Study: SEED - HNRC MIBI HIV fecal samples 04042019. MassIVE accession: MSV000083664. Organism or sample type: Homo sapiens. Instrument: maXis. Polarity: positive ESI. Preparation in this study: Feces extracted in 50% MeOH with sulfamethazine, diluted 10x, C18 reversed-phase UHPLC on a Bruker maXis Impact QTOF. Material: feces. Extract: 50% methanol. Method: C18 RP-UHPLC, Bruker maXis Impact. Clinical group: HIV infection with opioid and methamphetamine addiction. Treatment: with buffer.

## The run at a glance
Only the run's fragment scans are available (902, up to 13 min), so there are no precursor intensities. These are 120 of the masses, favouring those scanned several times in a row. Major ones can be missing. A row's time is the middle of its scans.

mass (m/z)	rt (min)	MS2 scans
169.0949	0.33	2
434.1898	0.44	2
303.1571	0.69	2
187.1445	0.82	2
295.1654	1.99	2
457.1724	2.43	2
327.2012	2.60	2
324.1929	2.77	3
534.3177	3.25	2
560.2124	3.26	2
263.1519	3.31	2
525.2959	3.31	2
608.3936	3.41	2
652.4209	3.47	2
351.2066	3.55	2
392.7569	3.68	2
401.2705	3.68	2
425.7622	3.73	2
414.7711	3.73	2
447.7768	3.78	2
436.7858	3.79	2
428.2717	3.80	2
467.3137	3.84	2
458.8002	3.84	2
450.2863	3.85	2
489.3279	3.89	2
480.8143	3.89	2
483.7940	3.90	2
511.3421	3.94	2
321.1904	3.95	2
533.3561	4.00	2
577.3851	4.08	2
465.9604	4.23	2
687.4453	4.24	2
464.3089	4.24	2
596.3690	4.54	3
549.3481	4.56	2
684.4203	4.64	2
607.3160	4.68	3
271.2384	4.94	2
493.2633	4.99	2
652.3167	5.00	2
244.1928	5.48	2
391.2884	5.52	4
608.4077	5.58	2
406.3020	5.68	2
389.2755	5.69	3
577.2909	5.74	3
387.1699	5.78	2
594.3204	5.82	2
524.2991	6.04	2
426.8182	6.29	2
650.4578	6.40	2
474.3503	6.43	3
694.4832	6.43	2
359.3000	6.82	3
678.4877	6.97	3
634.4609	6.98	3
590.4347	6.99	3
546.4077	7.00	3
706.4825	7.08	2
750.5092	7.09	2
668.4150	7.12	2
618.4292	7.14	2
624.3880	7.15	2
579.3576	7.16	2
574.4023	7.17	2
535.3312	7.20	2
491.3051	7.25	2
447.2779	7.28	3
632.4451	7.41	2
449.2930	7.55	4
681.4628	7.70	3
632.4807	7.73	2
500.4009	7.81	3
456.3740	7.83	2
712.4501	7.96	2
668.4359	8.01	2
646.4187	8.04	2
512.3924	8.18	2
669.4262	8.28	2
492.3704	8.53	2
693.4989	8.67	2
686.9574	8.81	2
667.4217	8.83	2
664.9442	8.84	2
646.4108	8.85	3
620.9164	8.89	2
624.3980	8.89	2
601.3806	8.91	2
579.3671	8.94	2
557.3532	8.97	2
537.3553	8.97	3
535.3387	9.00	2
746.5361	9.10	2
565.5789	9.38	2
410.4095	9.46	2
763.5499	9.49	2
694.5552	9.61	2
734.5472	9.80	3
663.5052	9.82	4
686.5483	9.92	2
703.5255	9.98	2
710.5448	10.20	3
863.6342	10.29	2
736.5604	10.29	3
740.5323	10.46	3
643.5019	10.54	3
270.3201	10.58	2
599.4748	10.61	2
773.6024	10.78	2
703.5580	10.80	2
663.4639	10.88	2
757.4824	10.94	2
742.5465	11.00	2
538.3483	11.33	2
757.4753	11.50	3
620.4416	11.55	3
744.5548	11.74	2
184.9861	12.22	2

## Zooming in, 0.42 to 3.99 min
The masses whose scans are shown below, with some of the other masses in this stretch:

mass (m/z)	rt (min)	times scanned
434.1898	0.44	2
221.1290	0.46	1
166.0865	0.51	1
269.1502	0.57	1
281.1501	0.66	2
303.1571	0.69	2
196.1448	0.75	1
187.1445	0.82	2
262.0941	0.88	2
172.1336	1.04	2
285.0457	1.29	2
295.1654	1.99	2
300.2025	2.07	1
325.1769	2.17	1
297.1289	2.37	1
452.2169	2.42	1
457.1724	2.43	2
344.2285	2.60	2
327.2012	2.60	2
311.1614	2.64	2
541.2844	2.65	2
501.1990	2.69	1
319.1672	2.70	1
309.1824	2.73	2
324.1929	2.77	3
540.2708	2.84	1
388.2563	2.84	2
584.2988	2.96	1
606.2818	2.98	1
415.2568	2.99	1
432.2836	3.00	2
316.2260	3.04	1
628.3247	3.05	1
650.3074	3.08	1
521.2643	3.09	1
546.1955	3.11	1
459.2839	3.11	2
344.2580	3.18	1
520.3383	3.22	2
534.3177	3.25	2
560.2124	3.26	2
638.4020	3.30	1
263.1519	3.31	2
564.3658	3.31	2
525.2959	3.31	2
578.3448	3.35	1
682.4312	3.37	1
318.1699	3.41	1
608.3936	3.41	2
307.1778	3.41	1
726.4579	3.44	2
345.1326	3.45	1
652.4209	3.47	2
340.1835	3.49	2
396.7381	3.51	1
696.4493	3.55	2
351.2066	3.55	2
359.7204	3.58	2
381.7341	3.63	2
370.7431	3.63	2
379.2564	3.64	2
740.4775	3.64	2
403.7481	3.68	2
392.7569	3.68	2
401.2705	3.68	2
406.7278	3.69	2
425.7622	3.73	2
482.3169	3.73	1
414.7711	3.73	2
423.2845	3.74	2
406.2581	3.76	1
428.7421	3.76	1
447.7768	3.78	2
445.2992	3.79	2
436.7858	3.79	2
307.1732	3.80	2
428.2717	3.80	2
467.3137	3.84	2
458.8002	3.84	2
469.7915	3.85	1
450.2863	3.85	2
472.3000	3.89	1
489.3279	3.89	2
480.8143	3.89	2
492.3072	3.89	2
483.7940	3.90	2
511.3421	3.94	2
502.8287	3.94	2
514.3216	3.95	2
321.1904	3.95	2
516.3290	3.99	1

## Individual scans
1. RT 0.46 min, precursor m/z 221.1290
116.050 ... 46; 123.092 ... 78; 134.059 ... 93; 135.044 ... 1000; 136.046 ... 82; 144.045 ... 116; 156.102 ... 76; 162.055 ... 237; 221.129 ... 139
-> C12H17N2O2+; most likely C12H16N2O2 as [M+H]+. No structure assigned.
Candidates for C12H16N2O2 [M+H]+, with the chance of each: Methylenedioxybenzylpiperazine, c1cc2c(cc1CN1CCNCC1)OCO2 39% | something else 61%
Peak assignments: 116.050: C8H6N+ | 123.092: C7H11N2+ (loss of C5H6O2) | 134.059: C8H8NO+ (loss of C4H9NO) | 135.044: C8H7O2+ (loss of C4H10N2) | 144.045: C9H6NO+ | 156.102: C8H14NO2+ (loss of C4H3N) | 162.055: C9H8NO2+ (loss of C3H9N) | 221.129: C12H17N2O2+ precursor

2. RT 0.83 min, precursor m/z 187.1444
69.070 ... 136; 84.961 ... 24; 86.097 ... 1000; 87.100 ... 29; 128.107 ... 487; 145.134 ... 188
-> Best structure, with high confidence: N-(5-acetamidopentyl)acetamide, CC(=O)NCCCCCNC(C)=O (C9H18N2O2, [M+H]+). Likely class: Carboxylic acids and derivatives.
Candidates for C9H18N2O2 [M+H]+, with the chance of each: N-(5-acetamidopentyl)acetamide, CC(=O)NCCCCCNC(C)=O 97% | something else 3%
Peak assignments: 69.070: C5H9+ | 86.097: C5H12N+ | 128.107: C7H14NO+ (*CCCCCNC(C)=O) | 145.134: C7H17N2O+ (loss of C2H2O)

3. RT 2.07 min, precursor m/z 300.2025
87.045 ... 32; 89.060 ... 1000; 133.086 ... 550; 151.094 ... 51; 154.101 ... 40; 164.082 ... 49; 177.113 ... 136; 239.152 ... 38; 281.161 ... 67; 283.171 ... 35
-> Best structure, with high confidence: Hexaethylene glycol, OCCOCCOCCOCCOCCOCCO (C12H26O7, [M+NH4]+). Likely class: Organooxygen compounds.
Candidates for C12H26O7 [M+NH4]+, with the chance of each: Hexaethylene glycol, OCCOCCOCCOCCOCCOCCO 93% | something else 7%
Peak assignments: 89.060: C4H9O2+ (*CCOCCO)

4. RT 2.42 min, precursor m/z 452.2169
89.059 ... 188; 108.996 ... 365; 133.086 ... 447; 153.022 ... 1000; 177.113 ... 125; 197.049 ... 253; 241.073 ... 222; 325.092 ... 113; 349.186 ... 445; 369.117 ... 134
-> C16H38NO11S+; most likely C16H34O11S as [M+NH4]+. No structure assigned. Likely class: Organic sulfonic acids and derivatives.
Candidates for C16H34O11S [M+NH4]+, with the chance of each: O=S(=O)(O)CCOCCOCCOCCOCCOCCOCCOCCO 53% | something else 47%
Peak assignments: 89.059: C4H9O2+ | 108.996: C2H5O3S+ | 153.022: C4H9O4S+ | 177.113: C8H17O4+ | 197.049: C6H13O5S+ | 241.073: C8H17O6S+ | 349.186: C16H29O8+

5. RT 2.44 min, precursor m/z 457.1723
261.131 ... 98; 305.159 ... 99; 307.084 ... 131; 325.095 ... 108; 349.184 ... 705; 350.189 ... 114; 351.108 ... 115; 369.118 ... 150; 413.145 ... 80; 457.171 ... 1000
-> Appears at about the same time as scan 4, and together they fit one molecule, C16H34O11S, as [M+NH4]+ there and [M+Na]+ here. Likely O=S(=O)(O)CCOCCOCCOCCOCCOCCOCCOCCO (C16H34O11S, [M+Na]+).
Candidates for C16H34O11S [M+Na]+, with the chance of each: O=S(=O)(O)CCOCCOCCOCCOCCOCCOCCOCCO 75% | something else 25%
Peak assignments: 261.131: C10H22NaO6+ | 307.084: C10H20NaO7S+ | 325.095: C10H22NaO8S+ | 457.171: C16H34NaO11S+ precursor

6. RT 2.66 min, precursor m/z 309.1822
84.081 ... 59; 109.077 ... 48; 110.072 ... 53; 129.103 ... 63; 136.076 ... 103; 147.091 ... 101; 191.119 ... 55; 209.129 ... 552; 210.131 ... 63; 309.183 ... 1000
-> Best ion formula, uncertain: C16H25N2O4+.
Peak assignments: 84.081: C5H10N+ | 109.077: C6H9N2+ | 129.103: C6H13N2O+ | 136.076: C8H10NO+ | 147.091: C9H11N2+ | 191.119: C11H15N2O+ | 209.129: C11H17N2O2+ | 309.183: C16H25N2O4+ precursor

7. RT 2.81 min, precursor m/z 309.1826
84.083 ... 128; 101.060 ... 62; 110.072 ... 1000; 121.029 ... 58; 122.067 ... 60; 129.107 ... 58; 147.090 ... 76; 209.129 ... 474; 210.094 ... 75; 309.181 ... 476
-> Best ion formula, uncertain: C16H25N2O4+. This spectrum alone may not be enough to confirm it.
Candidates for C16H24N2O4 [M+H]+, with the chance of each: CC(=O)NC(C(=O)NC(CO)Cc1ccc(O)cc1)C(C)C (in silico) 10% | something else 90%
Peak assignments: 101.060: C5H9O2+ | 121.029: C7H5O2+ | 147.090: C9H11N2+ | 209.129: C11H17N2O2+ | 309.181: C16H25N2O4+ precursor

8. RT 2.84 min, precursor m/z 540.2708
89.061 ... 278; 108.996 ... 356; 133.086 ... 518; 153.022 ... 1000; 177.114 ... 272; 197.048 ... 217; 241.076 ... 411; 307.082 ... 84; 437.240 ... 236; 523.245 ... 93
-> Best ion formula, uncertain: C26H42N3O7S+. This spectrum alone may not be enough to confirm it.
Peak assignments: 108.996: C2H5O3S+ | 153.022: C4H9O4S+ | 197.048: C6H13O5S+ | 523.245: C26H39N2O7S+ (loss of NH3)

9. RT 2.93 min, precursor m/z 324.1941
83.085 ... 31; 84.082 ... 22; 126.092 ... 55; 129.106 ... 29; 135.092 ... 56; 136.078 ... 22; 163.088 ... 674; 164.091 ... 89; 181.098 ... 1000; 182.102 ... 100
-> Candidate ion formulas, none certain: C14H31NO5P+ 0.34. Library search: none.

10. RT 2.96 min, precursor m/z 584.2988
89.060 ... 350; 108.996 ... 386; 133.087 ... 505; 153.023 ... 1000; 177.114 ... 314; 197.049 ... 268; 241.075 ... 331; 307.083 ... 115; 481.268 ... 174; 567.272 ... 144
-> Losses from the precursor: NH3 to 567.272. Fragments with one fitting formula: 89.060 C4H9O2+. No confident formula. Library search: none.

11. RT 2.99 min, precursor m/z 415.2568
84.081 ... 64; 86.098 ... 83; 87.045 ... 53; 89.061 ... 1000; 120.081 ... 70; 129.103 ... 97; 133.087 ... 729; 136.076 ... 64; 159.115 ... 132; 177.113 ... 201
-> Likely Nonaethylene glycol, OCCOCCOCCOCCOCCOCCOCCOCCOCCO (C18H38O10, [M+H]+). Likely class: Organooxygen compounds. A better scan would help confirm this.
Candidates for C18H38O10 [M+H]+, with the chance of each: Nonaethylene glycol, OCCOCCOCCOCCOCCOCCOCCOCCOCCO 85% | something else 15%
Peak assignments: 87.045: C4H7O2+ | 89.061: C4H9O2+ (*CCOCCO) | 177.113: C8H17O4+ (*CCOCCOCCOCCO)

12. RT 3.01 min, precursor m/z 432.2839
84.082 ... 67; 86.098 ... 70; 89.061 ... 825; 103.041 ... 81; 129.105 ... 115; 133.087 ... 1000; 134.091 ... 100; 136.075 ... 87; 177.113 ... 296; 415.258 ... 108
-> Comes out with scan 11, and together they fit one molecule, C18H38O10, as [M+H]+ there and [M+NH4]+ here. Likely Nonaethylene glycol, OCCOCCOCCOCCOCCOCCOCCOCCOCCO (C18H38O10, [M+NH4]+). Likely class: Organooxygen compounds.
Candidates for C18H38O10 [M+NH4]+, with the chance of each: Nonaethylene glycol, OCCOCCOCCOCCOCCOCCOCCOCCOCCO 84% | something else 16%
Peak assignments: 89.061: C4H9O2+ (*CCOCCO) | 177.113: C8H17O4+ (*CCOCCOCCOCCO)

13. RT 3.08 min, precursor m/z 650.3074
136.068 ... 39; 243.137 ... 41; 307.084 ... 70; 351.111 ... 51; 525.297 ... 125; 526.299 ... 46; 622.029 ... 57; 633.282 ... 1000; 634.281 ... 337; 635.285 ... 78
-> Losses from the precursor: NH3 to 633.282. Candidate ion formulas, none certain: C32H48N3O9S+ 0.10; C36H42F2N3O6+ 0.09. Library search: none.

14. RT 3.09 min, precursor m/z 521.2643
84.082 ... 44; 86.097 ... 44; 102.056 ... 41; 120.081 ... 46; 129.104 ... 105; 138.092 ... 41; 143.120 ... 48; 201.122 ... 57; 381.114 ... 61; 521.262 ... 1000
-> Fragments with one fitting formula: 138.092 C8H12NO+, 120.081 C8H10N+, 102.056 C4H8NO2+, 86.097 C5H12N+, 84.082 C5H10N+. No confident formula. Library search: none.

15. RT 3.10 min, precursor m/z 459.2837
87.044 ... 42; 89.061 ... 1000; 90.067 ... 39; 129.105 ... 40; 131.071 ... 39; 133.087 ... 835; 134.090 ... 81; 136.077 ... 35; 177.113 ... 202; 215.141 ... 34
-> Likely decaethylene glycol, OCCOCCOCCOCCOCCOCCOCCOCCOCCOCCO (C20H42O11, [M+H]+). A better scan would help confirm this.
Candidates for C20H42O11 [M+H]+, with the chance of each: decaethylene glycol, OCCOCCOCCOCCOCCOCCOCCOCCOCCOCCO 74% | something else 26%
Peak assignments: 87.044: C4H7O2+ | 89.061: C4H9O2+ (*CCOCCO) | 177.113: C8H17O4+ (*CCOCCOCCOCCO)

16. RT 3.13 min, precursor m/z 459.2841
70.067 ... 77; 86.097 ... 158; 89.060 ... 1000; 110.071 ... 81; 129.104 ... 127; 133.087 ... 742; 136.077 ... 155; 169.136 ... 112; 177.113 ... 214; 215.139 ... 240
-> Fragments with one fitting formula: 89.060 C4H9O2+, 86.097 C5H12N+. No confident formula. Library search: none.

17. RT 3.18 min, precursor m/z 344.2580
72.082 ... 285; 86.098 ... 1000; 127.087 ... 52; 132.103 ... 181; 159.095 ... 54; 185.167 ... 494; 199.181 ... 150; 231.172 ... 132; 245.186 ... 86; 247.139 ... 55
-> C17H34N3O4+; most likely C17H33N3O4 as [M+H]+. No structure assigned. Much of the strong signal is not assigned to this ion.

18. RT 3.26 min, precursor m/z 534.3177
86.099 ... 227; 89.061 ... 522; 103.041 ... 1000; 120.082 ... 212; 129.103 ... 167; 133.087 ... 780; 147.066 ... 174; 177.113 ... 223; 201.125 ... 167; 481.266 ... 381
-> Fragments with one fitting formula: 129.103 C6H13N2O+, 89.061 C4H9O2+. Candidate ion formulas, none certain: C28H44N3O7+ 0.36. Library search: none.

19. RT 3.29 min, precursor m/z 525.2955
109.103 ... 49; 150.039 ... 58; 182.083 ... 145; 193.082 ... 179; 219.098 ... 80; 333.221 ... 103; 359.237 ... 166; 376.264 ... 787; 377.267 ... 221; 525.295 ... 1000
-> Candidate ion formulas, none certain: C30H41N2O6+ 0.10. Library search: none.

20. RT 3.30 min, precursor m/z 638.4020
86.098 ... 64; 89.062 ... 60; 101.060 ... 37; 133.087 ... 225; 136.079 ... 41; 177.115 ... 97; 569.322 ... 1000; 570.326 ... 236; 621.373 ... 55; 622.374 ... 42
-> Best ion formula, uncertain: C27H60NO15+. A better scan would help confirm this.

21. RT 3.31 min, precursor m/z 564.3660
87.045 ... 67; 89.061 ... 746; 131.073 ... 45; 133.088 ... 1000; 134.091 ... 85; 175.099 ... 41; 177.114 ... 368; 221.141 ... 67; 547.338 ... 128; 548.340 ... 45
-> Losses from the precursor: NH3 to 547.338. Fragments with one fitting formula: 87.045 C4H7O2+. No confident formula. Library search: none.

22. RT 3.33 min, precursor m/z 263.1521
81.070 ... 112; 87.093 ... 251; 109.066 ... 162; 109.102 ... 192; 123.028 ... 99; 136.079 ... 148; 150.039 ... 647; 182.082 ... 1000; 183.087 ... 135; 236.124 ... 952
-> Fragments with one fitting formula: 109.102 C8H13+, 87.093 C4H11N2+, 81.070 C6H9+. No confident formula. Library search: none.

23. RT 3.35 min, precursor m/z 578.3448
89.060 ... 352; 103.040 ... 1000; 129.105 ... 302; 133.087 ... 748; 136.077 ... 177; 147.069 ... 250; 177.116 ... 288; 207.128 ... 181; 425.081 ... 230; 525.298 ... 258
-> Fragments with one fitting formula: 89.060 C4H9O2+. Candidate ion formulas, none certain: C28H53NO9P+ 0.11. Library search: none.

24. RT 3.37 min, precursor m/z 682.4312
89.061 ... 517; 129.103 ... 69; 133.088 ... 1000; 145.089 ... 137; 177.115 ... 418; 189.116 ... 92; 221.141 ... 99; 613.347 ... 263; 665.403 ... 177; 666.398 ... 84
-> Losses from the precursor: NH3 to 665.403. Fragments with one fitting formula: 129.103 C6H13N2O+. No confident formula. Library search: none.

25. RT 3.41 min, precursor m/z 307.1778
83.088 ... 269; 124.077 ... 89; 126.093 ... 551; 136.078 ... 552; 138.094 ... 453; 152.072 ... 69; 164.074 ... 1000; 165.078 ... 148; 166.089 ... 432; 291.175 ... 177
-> Fragments with one fitting formula: 124.077 C7H10NO+. No confident formula. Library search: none.

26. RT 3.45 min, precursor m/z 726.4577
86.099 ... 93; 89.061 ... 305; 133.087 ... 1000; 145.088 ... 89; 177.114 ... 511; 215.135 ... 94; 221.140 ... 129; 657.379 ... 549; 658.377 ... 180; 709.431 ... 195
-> Losses from the precursor: NH3 to 709.431. Fragments with one fitting formula: 89.061 C4H9O2+. No confident formula. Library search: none.

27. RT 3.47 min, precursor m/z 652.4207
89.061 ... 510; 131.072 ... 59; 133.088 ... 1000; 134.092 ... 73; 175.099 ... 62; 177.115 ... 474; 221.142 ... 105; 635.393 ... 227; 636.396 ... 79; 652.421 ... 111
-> Best ion formula, uncertain: C32H62NO12+. This spectrum alone may not be enough to confirm it.

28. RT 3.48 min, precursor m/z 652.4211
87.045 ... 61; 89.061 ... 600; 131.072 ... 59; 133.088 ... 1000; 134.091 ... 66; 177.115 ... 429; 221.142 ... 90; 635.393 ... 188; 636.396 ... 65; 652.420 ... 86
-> Best ion formula, uncertain: C32H62NO12+. This spectrum alone may not be enough to confirm it.

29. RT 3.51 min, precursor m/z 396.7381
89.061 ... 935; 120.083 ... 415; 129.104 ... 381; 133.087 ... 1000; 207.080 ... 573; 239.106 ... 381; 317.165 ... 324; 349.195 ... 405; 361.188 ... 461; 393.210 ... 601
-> Fragments with one fitting formula: 89.061 C4H9O2+. No confident formula. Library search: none.

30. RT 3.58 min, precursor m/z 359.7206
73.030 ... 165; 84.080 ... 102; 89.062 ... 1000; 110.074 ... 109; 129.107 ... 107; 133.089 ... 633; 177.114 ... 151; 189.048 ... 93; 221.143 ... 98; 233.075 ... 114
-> Fragments with one fitting formula: 84.080 C5H10N+. No confident formula. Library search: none.

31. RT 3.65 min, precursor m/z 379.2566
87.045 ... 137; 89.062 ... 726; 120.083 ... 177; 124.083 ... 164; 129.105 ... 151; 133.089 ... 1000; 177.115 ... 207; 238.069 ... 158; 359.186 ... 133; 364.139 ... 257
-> Fragments with one fitting formula: 87.045 C4H7O2+. No confident formula. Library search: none.

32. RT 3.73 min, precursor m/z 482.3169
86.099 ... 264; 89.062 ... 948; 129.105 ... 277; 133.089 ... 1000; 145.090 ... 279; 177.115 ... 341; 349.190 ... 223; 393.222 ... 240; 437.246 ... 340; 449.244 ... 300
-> No confident formula. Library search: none.

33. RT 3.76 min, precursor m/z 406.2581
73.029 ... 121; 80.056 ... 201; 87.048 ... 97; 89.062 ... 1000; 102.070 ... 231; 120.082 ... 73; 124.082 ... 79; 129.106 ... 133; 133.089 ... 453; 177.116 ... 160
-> Fragments with one fitting formula: 120.082 C8H10N+, 73.029 C3H5O2+. No confident formula. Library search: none.

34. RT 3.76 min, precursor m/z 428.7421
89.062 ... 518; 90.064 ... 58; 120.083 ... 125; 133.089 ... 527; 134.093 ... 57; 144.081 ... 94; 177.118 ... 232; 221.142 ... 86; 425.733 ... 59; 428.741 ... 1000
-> Fragments with one fitting formula: 144.081 C10H10N+. No confident formula. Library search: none.

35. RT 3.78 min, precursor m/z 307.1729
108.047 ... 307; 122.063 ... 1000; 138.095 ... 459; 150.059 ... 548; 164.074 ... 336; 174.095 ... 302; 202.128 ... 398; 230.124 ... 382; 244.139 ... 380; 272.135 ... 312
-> Losses from the precursor: H2O + NH3 to 272.135. No confident formula. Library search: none.

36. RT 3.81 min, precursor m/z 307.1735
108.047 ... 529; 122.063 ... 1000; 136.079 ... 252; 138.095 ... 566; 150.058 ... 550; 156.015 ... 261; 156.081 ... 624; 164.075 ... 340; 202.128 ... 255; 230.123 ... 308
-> No confident formula. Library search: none.

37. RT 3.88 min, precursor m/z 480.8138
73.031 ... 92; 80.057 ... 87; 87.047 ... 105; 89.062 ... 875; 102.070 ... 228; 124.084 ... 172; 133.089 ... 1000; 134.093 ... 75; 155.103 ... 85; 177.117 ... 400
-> No confident formula. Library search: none.

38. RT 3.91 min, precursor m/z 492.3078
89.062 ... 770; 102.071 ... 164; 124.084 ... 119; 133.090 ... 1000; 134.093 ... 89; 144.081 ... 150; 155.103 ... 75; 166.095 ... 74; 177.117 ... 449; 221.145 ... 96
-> Fragments with one fitting formula: 144.081 C10H10N+. No confident formula. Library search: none.

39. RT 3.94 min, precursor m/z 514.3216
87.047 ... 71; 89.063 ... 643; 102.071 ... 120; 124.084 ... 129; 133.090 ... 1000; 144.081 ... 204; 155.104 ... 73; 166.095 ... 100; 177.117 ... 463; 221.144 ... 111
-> Best ion formula, uncertain: C23H48NO11+. This spectrum alone may not be enough to confirm it. Much of the strong signal is not assigned to this ion.

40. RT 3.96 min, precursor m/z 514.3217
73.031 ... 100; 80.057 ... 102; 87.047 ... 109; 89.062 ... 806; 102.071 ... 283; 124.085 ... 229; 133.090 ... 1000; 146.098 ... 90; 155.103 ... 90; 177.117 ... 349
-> Best ion formula, uncertain: C23H48NO11+. This spectrum alone may not be enough to confirm it. Much of the strong signal is not assigned to this ion.

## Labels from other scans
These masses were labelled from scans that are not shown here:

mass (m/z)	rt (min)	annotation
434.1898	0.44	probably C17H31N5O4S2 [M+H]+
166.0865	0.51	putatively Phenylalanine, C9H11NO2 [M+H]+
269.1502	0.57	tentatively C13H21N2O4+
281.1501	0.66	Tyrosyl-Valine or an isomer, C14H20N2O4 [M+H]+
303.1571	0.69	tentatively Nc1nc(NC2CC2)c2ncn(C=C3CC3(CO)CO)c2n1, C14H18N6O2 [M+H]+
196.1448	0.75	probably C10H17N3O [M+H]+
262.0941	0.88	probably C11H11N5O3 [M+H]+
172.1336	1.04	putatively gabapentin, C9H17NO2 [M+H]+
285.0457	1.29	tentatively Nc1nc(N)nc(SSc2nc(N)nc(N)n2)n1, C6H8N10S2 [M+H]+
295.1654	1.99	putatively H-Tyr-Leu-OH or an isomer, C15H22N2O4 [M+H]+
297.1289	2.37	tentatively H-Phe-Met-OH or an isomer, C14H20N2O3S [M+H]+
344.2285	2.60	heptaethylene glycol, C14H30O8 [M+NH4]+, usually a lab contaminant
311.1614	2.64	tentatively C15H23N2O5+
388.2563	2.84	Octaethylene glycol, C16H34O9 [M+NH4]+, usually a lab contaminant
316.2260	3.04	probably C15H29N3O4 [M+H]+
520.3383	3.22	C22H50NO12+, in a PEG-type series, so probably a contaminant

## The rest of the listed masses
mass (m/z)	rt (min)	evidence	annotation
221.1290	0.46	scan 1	probably C12H16N2O2 [M+H]+
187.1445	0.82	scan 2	N-(5-acetamidopentyl)acetamide, C9H18N2O2 [M+H]+
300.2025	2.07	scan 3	Hexaethylene glycol, C12H26O7 [M+NH4]+, usually a lab contaminant
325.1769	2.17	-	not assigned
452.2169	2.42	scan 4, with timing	probably [M+NH4]+ of the molecule that gives 457.1724 (likely O=S(=O)(O)CCOCCOCCOCCOCCOCCOCCOCCO), usually a lab contaminant
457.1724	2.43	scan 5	likely O=S(=O)(O)CCOCCOCCOCCOCCOCCOCCOCCO, C16H34O11S [M+Na]+, usually a lab contaminant
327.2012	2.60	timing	probably [M+H]+ of the molecule that gives 344.2285 (heptaethylene glycol), usually a lab contaminant
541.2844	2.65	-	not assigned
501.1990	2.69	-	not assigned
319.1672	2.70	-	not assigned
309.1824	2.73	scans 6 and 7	tentatively C16H25N2O4+
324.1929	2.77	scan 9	not assigned
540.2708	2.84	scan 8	tentatively C26H42N3O7S+
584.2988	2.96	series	probably a PEG-type polymer or detergent, in a series 44.026 Da apart in neutral mass
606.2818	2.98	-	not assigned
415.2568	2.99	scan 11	likely Nonaethylene glycol, C18H38O10 [M+H]+, usually a lab contaminant
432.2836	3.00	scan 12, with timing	probably [M+NH4]+ of the molecule that gives 415.2568 (likely Nonaethylene glycol), usually a lab contaminant
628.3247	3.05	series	probably a PEG-type polymer or detergent, in a series 44.026 Da apart in neutral mass
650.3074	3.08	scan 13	not assigned
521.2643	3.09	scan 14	not assigned
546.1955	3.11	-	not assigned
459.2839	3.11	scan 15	likely decaethylene glycol, C20H42O11 [M+H]+, usually a lab contaminant
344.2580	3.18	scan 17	probably C17H33N3O4 [M+H]+ (the spectrum may be mixed)
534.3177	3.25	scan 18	not assigned
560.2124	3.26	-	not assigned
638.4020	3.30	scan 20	tentatively C27H60NO15+
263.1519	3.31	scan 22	not assigned
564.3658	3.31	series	probably a PEG-type polymer or detergent, in a series 44.026 Da apart in neutral mass
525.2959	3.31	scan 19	not assigned
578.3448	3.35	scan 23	not assigned
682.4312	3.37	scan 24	not assigned
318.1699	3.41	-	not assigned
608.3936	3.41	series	probably a PEG-type polymer or detergent, in a series 44.026 Da apart in neutral mass
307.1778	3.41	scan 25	not assigned
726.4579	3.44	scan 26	not assigned
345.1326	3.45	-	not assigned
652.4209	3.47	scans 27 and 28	tentatively C32H62NO12+, in a PEG-type series, so probably a contaminant
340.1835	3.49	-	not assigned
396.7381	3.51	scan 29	not assigned
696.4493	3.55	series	probably a PEG-type polymer or detergent, in a series 44.026 Da apart in neutral mass
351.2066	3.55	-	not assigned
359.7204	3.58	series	probably a PEG-type polymer or detergent, in a series 44.026 Da apart in neutral mass
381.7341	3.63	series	probably a PEG-type polymer or detergent, in a series 44.026 Da apart in neutral mass
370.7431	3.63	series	probably a PEG-type polymer or detergent, in a series 44.026 Da apart in neutral mass
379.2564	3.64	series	probably a PEG-type polymer or detergent, in a series 44.026 Da apart in neutral mass
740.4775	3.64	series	probably a PEG-type polymer or detergent, in a series 44.026 Da apart in neutral mass
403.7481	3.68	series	probably a PEG-type polymer or detergent, in a series 44.026 Da apart in neutral mass
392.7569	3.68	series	probably a PEG-type polymer or detergent, in a series 44.026 Da apart in neutral mass
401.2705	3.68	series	probably a PEG-type polymer or detergent, in a series 44.026 Da apart in neutral mass
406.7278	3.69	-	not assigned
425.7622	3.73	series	probably a PEG-type polymer or detergent, in a series 44.026 Da apart in neutral mass
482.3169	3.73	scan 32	not assigned
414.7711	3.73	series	probably a PEG-type polymer or detergent, in a series 44.026 Da apart in neutral mass
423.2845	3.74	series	probably a PEG-type polymer or detergent, in a series 44.026 Da apart in neutral mass
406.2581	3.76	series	probably a PEG-type polymer or detergent, in a series 44.026 Da apart in neutral mass
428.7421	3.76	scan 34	not assigned
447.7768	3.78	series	probably a PEG-type polymer or detergent, in a series 44.026 Da apart in neutral mass
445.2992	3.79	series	probably a PEG-type polymer or detergent, in a series 44.026 Da apart in neutral mass
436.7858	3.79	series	probably a PEG-type polymer or detergent, in a series 44.026 Da apart in neutral mass
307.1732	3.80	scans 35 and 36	not assigned
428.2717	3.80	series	probably a PEG-type polymer or detergent, in a series 44.026 Da apart in neutral mass
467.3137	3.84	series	probably a PEG-type polymer or detergent, in a series 44.026 Da apart in neutral mass
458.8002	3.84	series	probably a PEG-type polymer or detergent, in a series 44.026 Da apart in neutral mass
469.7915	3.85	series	probably a PEG-type polymer or detergent, in a series 44.026 Da apart in neutral mass
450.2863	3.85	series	probably a PEG-type polymer or detergent, in a series 44.026 Da apart in neutral mass
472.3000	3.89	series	probably a PEG-type polymer or detergent, in a series 44.026 Da apart in neutral mass
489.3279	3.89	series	probably a PEG-type polymer or detergent, in a series 44.026 Da apart in neutral mass
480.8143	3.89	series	probably a PEG-type polymer or detergent, in a series 44.026 Da apart in neutral mass
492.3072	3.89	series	probably a PEG-type polymer or detergent, in a series 44.026 Da apart in neutral mass
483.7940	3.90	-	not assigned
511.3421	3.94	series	probably a PEG-type polymer or detergent, in a series 44.026 Da apart in neutral mass
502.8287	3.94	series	probably a PEG-type polymer or detergent, in a series 44.026 Da apart in neutral mass
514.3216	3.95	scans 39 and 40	tentatively C23H48NO11+ (the spectrum may be mixed), in a PEG-type series, so probably a contaminant
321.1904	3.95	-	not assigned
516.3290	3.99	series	probably a PEG-type polymer or detergent, in a series 44.026 Da apart in neutral mass

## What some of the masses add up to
- At 2.43 min, 2 masses probably come from one molecule, likely O=S(=O)(O)CCOCCOCCOCCOCCOCCOCCOCCO (C16H34O11S), usually a lab contaminant: 457.1724 [M+Na]+ and 452.2169 [M+NH4]+.
- At 2.60 min, 2 masses probably come from one molecule, heptaethylene glycol (C14H30O8), usually a lab contaminant: 344.2285 [M+NH4]+ and 327.2012 [M+H]+.
- At 2.99 min, 2 masses probably come from one molecule, likely Nonaethylene glycol (C18H38O10), usually a lab contaminant: 415.2568 [M+H]+ and 432.2836 [M+NH4]+.